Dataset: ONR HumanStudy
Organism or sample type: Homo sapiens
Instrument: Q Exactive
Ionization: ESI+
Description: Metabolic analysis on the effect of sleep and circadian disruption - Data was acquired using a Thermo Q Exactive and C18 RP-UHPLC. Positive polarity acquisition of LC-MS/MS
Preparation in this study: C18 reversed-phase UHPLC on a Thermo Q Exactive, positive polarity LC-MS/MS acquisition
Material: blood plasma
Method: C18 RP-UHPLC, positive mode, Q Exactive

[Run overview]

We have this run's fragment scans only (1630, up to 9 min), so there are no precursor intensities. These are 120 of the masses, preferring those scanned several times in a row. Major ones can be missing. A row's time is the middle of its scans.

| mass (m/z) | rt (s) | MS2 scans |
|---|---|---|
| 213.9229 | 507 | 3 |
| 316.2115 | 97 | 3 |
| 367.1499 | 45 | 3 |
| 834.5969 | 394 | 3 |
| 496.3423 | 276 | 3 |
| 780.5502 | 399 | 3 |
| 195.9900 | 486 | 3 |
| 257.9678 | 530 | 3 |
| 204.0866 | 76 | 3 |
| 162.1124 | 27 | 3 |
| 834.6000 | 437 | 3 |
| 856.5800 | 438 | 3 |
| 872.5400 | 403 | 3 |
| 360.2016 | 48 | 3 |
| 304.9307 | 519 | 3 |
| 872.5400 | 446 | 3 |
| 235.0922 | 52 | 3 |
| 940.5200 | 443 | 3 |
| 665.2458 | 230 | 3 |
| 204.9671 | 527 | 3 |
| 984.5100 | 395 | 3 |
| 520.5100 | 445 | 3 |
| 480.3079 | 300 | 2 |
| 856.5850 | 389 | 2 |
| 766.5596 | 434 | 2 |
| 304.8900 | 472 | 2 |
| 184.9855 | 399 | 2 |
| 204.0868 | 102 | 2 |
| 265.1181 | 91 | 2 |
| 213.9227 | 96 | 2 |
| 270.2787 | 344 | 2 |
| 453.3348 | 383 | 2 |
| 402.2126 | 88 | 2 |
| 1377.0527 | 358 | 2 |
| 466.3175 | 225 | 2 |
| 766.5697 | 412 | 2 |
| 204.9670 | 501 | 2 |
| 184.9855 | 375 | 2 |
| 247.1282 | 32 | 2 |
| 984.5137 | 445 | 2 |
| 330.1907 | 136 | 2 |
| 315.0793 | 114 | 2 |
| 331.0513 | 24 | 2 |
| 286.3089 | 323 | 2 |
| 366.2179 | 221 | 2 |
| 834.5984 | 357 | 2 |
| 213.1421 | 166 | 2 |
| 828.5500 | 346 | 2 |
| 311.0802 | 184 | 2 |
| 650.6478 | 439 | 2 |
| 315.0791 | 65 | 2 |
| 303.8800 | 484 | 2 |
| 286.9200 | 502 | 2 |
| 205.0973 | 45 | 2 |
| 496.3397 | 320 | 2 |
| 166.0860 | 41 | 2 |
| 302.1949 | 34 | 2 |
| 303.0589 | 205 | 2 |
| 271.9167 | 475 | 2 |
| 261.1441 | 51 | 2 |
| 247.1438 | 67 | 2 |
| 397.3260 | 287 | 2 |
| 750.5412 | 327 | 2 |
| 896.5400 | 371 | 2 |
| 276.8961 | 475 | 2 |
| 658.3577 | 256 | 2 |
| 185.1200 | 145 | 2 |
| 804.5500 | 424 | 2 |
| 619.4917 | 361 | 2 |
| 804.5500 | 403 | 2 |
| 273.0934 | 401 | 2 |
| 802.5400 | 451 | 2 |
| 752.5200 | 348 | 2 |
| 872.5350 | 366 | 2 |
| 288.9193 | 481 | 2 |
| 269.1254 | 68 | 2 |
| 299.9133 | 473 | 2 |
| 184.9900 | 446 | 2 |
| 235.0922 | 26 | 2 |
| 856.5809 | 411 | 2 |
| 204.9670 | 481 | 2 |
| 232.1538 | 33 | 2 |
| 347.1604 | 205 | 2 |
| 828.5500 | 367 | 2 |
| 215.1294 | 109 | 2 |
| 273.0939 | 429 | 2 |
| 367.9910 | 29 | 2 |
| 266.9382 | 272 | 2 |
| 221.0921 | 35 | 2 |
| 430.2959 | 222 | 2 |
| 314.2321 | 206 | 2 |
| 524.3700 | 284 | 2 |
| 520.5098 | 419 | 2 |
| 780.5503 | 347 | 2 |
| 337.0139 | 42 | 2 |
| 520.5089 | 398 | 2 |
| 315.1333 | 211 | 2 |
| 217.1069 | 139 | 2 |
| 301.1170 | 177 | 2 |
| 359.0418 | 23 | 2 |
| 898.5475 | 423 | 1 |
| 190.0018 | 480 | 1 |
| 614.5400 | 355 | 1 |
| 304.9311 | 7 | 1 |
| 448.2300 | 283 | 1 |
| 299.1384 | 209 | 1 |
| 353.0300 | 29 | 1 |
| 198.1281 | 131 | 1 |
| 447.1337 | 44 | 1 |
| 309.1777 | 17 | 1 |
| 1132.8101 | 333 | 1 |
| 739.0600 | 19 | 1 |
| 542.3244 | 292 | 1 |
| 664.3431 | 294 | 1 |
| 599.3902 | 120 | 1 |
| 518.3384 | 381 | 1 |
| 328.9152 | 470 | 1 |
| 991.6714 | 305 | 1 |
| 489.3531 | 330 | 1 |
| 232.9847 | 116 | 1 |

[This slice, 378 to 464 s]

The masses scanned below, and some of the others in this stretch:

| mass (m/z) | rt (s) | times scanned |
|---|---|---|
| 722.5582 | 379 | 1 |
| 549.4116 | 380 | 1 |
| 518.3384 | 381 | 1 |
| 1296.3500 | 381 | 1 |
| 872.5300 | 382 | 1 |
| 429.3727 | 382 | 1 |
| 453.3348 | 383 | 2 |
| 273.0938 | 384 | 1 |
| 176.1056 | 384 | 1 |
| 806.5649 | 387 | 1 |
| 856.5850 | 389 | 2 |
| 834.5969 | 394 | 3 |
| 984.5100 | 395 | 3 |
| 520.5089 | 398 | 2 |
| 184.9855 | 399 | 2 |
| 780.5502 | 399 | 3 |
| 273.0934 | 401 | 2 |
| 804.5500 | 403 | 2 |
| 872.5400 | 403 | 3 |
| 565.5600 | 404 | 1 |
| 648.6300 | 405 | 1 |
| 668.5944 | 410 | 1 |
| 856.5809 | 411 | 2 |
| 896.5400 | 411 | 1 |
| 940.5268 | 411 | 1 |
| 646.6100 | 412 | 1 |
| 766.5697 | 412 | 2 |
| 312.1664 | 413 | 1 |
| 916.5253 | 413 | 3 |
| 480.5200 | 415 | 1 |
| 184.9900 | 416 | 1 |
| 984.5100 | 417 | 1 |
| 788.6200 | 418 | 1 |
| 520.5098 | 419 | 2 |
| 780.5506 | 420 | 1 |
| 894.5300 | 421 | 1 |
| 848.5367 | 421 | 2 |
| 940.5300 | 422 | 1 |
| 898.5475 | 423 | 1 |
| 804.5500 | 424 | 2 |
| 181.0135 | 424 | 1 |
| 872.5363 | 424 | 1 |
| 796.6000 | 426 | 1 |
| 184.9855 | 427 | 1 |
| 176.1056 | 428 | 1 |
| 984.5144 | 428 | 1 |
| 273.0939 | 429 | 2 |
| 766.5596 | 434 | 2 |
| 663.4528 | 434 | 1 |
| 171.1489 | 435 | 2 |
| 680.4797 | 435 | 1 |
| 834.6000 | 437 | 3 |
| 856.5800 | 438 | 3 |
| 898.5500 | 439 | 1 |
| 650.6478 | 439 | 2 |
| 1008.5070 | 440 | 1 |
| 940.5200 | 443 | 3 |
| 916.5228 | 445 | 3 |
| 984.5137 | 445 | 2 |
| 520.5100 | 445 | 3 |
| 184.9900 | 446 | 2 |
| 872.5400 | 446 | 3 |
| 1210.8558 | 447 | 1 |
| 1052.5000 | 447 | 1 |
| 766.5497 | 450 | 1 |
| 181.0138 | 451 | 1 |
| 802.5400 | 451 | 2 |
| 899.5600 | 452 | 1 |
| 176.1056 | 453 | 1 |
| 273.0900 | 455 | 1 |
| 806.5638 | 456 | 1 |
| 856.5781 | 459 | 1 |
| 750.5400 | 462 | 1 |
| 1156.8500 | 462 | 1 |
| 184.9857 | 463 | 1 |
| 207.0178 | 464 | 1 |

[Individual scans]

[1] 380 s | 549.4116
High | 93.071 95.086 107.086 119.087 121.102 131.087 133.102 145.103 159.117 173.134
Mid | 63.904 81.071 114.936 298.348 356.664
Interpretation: Low-mass fragments fit 159.117 C12H15+, 133.102 C10H13+, 121.102 C9H13+, 107.086 C8H11+, 95.086 C7H11+, 93.071 C7H9+, 81.071 C6H9+.

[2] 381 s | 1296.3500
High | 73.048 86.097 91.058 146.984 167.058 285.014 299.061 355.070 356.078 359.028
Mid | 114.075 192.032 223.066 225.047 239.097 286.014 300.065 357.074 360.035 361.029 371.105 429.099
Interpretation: Reads as siloxane background ion.

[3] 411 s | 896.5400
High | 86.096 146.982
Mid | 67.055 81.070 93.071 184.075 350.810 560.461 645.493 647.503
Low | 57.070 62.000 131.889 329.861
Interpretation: Low-mass fragments fit 93.071 C7H9+, 86.096 C5H12N+, 81.070 C6H9+, 67.055 C5H7+.

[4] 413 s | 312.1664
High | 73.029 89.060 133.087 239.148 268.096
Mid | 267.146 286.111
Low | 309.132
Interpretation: Ion C12H26NO8+, likely [M+NH4]+ of C12H22O8; structure open.
Ranked candidates for C12H22O8 [M+NH4]+:
  O=COCCOCCOCCOCCOCCOC=O (in silico) 0.16
  O=C(O)CCOCCOCCOCCOCCC(=O)O 0.05
  other 0.79
Fragment ions:
  73.029 C3H5O2+
  89.060 C4H9O2+
  239.148 C10H23O6+

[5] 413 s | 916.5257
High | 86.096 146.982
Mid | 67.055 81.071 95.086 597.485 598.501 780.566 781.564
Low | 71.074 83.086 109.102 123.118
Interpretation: Low-mass fragments fit 95.086 C7H11+, 86.096 C5H12N+, 81.071 C6H9+, 67.055 C5H7+.

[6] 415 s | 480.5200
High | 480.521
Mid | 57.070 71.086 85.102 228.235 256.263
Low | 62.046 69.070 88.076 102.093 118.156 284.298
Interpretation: Low-mass fragments fit 88.076 C4H10NO+, 85.102 C6H13+, 71.086 C5H11+, 69.070 C5H9+, 57.070 C4H9+.

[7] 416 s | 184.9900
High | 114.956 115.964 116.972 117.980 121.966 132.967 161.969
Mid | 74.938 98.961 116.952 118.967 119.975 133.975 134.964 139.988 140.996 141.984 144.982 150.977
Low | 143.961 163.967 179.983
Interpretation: Reads as inorganic or metal-containing ion.

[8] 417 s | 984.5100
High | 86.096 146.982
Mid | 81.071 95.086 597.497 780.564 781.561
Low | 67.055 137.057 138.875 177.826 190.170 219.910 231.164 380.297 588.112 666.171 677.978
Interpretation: Low-mass fragments fit 95.086 C7H11+, 86.096 C5H12N+, 81.071 C6H9+.

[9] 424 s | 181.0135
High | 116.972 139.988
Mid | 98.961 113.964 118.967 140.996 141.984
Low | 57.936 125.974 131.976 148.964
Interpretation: Reads as inorganic or metal-containing ion.

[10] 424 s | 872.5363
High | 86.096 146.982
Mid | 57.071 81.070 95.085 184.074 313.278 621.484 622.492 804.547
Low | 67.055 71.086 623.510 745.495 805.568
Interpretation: Ion formula probably C47H80NNaO10P+. Another ion of the same compound would help confirm this.
Fragment ions:
  57.071 C4H9+
  81.070 C6H9+
  86.096 C5H12N+
  95.085 C7H11+
  146.982 C2H5NaO4P+

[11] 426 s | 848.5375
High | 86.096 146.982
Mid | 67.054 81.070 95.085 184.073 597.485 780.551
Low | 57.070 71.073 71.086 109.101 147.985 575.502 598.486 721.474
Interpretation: Ion formula probably C45H80NNaO10P+. Another ion of the same compound would help confirm this.
Fragment ions:
  57.070 C4H9+
  67.054 C5H7+
  81.070 C6H9+
  86.096 C5H12N+
  95.085 C7H11+
  109.101 C8H13+
  146.982 C2H5NaO4P+

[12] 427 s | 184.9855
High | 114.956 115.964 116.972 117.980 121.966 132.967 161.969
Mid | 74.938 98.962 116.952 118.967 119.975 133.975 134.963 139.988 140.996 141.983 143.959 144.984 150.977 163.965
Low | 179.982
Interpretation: Reads as inorganic or metal-containing ion.

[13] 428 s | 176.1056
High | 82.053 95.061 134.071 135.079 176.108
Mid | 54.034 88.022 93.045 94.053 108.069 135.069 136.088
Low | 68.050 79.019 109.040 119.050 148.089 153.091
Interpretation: Ion formula probably C11H14NO+. A better scan would help confirm this.

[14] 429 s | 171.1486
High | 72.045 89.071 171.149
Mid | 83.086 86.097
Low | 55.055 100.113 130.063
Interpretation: Ion C9H19N2O+, likely [M+H]+ of C9H18N2O; structure open.
Ranked candidates for C9H18N2O [M+H]+:
  3-Cyclohexyl-1,1-dimethylurea, CN(C)C(=O)NC1CCCCC1 0.28
  other 0.72
Fragment ions:
  72.045 C3H6NO+
  83.086 C6H11+
  86.097 C5H12N+
  89.071 C3H9N2O+
  171.149 precursor

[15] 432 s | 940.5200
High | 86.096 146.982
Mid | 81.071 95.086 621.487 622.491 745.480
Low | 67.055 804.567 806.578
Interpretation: Low-mass fragments fit 95.086 C7H11+, 86.096 C5H12N+, 81.071 C6H9+.

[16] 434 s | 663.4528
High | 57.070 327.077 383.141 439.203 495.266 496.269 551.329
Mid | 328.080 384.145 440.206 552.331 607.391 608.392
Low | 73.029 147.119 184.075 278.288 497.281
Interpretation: Tris(2,4-di-tert-butylphenyl)phosphate, C42H63O4P, [M+H]+, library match (level 2). SMILES CC(C)(C)c1ccc(OP(=O)(Oc2ccc(C(C)(C)C)cc2C(C)(C)C)Oc2ccc(C(C)(C)C)cc2C(C)(C)C)c(C(C)(C)C)c1.
Fragment ions:
  327.077 C18H16O4P+
  383.141 C22H24O4P+
  439.203 C26H32O4P+
  495.266 C30H40O4P+
  551.329 C34H48O4P+
  607.391 C38H56O4P+

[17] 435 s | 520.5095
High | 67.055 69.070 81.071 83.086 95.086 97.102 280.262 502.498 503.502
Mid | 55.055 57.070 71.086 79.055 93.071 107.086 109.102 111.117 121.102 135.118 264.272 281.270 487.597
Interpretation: Losses from the precursor: H2O to 502.498. Low-mass fragments fit 111.117 C8H15+, 109.102 C8H13+, 107.086 C8H11+, 97.102 C7H13+, 95.086 C7H11+, 93.071 C7H9+, 83.086 C6H11+, 81.071 C6H9+, 79.055 C6H7+, 71.086 C5H11+, 69.070 C5H9+, 67.055 C5H7+, 57.070 C4H9+, 55.055 C4H7+.

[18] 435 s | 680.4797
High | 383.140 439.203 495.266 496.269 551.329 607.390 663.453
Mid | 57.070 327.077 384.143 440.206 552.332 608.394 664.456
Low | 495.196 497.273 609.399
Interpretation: Appears at about the same time as scan 16, and together they fit one molecule, C42H63O4P, as [M+H]+ there and [M+NH4]+ here. Likely Tris(2,4-di-tert-butylphenyl)phosphate, CC(C)(C)c1ccc(OP(=O)(Oc2ccc(C(C)(C)C)cc2C(C)(C)C)Oc2ccc(C(C)(C)C)cc2C(C)(C)C)c(C(C)(C)C)c1 (C42H63O4P, [M+NH4]+).
Ranked candidates for C42H63O4P [M+NH4]+:
  Tris(2,4-di-tert-butylphenyl)phosphate, CC(C)(C)c1ccc(OP(=O)(Oc2ccc(C(C)(C)C)cc2C(C)(C)C)Oc2ccc(C(C)(C)C)cc2C(C)(C)C)c(C(C)(C)C)c1 0.86
  other 0.14
Fragment ions:
  57.070 C4H9+ (*C(C)(C)C)
  327.077 C18H16O4P+
  383.140 C22H24O4P+
  439.203 C26H32O4P+
  495.266 C30H40O4P+
  551.329 C34H48O4P+
  607.390 C38H56O4P+
  663.453 C42H64O4P+

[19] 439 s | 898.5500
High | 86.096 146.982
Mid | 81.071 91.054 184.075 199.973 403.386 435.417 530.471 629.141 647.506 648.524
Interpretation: Low-mass fragments fit 91.054 C7H7+, 86.096 C5H12N+, 81.071 C6H9+.

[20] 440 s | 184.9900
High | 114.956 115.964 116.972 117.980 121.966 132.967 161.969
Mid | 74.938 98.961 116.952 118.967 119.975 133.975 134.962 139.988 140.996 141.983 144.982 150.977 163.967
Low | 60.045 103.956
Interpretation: Reads as inorganic or metal-containing ion.

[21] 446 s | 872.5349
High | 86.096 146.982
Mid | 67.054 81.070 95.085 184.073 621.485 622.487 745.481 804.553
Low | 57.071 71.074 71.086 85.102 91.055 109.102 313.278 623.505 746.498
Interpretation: Low-mass fragments fit 95.085 C7H11+, 86.096 C5H12N+, 81.070 C6H9+, 67.054 C5H7+.

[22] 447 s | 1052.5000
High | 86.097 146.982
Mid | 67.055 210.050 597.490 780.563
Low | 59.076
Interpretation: Low-mass fragments fit 86.097 C5H12N+, 67.055 C5H7+.

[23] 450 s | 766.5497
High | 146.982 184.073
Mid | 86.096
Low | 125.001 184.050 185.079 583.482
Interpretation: Tentatively the lipid PS 34:0 (C40H78NO10P, [M+H]+). The selected precursor is its M+2 isotope peak.

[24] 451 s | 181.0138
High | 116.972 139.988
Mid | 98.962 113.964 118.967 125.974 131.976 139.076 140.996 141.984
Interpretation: Reads as inorganic or metal-containing ion.

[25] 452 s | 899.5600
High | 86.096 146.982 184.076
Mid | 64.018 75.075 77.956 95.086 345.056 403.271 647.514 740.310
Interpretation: Low-mass fragments fit 95.086 C7H11+, 86.096 C5H12N+, 64.018 C4H2N+.

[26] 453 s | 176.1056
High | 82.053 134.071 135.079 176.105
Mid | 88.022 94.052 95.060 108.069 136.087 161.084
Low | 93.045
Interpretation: Ion formula probably C11H14NO+. A better scan would help confirm this.

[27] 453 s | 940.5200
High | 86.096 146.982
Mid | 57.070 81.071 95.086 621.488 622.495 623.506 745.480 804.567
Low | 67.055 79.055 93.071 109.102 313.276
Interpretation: Low-mass fragments fit 95.086 C7H11+, 86.096 C5H12N+, 81.071 C6H9+, 57.070 C4H9+.

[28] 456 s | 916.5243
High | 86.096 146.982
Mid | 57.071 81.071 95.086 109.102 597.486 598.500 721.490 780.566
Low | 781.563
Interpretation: Low-mass fragments fit 95.086 C7H11+, 86.096 C5H12N+, 81.071 C6H9+, 57.071 C4H9+.

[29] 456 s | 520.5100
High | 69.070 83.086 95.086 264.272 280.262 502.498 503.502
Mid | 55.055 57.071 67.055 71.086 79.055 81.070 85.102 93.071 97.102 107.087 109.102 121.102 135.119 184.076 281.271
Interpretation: Losses from the precursor: H2O to 502.498. Low-mass fragments fit 109.102 C8H13+, 97.102 C7H13+, 95.086 C7H11+, 93.071 C7H9+, 85.102 C6H13+, 83.086 C6H11+, 81.070 C6H9+, 79.055 C6H7+, 71.086 C5H11+, 69.070 C5H9+, 67.055 C5H7+, 57.071 C4H9+, 55.055 C4H7+.

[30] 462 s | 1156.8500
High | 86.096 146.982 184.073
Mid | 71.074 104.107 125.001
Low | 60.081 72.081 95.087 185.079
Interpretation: Low-mass fragments fit 104.107 C5H14NO+, 86.096 C5H12N+.

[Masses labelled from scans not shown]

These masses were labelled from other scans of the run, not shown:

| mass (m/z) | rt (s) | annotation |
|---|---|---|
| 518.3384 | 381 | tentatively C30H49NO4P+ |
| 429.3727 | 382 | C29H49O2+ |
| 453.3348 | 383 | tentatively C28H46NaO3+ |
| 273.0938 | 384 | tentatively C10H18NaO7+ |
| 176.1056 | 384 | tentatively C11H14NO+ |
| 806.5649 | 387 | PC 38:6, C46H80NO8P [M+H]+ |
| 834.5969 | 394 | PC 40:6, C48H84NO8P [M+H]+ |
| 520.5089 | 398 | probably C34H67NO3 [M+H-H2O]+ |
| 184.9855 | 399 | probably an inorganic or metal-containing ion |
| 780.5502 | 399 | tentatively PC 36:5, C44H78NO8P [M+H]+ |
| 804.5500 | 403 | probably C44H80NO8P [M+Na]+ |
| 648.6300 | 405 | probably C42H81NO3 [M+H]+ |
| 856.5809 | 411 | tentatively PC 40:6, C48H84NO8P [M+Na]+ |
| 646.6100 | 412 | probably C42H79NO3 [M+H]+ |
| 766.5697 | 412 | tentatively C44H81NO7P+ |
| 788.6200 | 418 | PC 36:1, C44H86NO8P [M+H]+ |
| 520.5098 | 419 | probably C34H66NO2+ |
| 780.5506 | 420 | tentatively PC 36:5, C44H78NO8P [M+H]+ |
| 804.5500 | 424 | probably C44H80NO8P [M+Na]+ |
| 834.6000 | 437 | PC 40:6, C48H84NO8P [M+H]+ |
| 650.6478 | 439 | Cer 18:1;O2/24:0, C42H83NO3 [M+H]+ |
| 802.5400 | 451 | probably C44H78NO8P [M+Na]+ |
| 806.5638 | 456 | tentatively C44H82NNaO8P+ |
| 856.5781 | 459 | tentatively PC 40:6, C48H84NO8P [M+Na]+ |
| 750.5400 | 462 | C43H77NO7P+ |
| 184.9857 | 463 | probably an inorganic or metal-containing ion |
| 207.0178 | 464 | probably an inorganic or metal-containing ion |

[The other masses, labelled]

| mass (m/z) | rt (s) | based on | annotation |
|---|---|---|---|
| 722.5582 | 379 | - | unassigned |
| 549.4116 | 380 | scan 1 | unassigned |
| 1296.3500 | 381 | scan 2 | probably a siloxane background ion |
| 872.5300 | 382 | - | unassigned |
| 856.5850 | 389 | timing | probably [M+Na]+ of the molecule that gives 834.5969 (PC 40:6) |
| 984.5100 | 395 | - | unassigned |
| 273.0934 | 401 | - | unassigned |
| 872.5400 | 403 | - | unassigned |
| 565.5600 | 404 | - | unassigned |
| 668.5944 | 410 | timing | probably [M+Na]+ of the molecule that gives 646.6100 (C42H79NO3) |
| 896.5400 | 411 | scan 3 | unassigned |
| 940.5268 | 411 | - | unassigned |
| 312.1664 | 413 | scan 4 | probably C12H22O8 [M+NH4]+ |
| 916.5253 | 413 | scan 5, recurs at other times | unassigned (perhaps background, or a peak's tail) |
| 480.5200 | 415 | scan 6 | unassigned |
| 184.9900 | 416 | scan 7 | probably an inorganic or metal-containing ion |
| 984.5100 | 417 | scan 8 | unassigned |
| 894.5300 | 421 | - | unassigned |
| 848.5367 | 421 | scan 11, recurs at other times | tentatively C45H80NNaO10P+ (perhaps background, or a peak's tail) |
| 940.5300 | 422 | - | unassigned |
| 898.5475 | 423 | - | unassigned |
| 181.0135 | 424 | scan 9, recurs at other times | probably an inorganic or metal-containing ion (perhaps background, or a peak's tail) |
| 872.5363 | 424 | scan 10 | tentatively C47H80NNaO10P+ |
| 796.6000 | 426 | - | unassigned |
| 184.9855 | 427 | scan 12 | probably an inorganic or metal-containing ion |
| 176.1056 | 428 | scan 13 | tentatively C11H14NO+ |
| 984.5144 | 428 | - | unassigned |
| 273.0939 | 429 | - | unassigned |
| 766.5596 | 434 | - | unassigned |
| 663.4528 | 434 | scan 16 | putatively Tris(2,4-di-tert-butylphenyl)phosphate, C42H63O4P [M+H]+, usually a lab contaminant |
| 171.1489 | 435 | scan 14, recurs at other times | probably C9H18N2O [M+H]+ (perhaps background, or a peak's tail) |
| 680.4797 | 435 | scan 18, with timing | probably [M+NH4]+ of the molecule that gives 663.4528 (putatively Tris(2,4-di-tert-butylphenyl)phosphate), usually a lab contaminant |
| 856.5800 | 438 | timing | probably [M+Na]+ of the molecule that gives 834.6000 (PC 40:6) |
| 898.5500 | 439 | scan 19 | unassigned |
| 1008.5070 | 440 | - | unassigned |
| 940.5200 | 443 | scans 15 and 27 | unassigned |
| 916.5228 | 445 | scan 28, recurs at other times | unassigned (perhaps background, or a peak's tail) |
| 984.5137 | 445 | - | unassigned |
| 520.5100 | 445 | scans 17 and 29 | unassigned |
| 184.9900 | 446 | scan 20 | probably an inorganic or metal-containing ion |
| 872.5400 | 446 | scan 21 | unassigned |
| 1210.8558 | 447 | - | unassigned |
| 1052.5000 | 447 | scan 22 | unassigned |
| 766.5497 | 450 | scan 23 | perhaps an isotope peak of C40H79NO10P+ |
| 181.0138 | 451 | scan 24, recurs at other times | probably an inorganic or metal-containing ion (perhaps background, or a peak's tail) |
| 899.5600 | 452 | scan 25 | unassigned |
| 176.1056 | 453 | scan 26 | tentatively C11H14NO+ |
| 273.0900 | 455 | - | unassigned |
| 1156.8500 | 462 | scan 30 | unassigned |

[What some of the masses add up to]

- At 394 s, 2 masses probably come from one molecule, PC 40:6 (C48H84NO8P): 834.5969 [M+H]+ and 856.5850 [M+Na]+.
- At 412 s, 2 masses probably come from one molecule, C42H79NO3: 646.6100 [M+H]+ and 668.5944 [M+Na]+.
- At 434 s, 2 masses probably come from one molecule, putatively Tris(2,4-di-tert-butylphenyl)phosphate (C42H63O4P), usually a lab contaminant: 663.4528 [M+H]+ and 680.4797 [M+NH4]+.
- At 437 s, 2 masses probably come from one molecule, PC 40:6 (C48H84NO8P): 834.6000 [M+H]+ and 856.5800 [M+Na]+.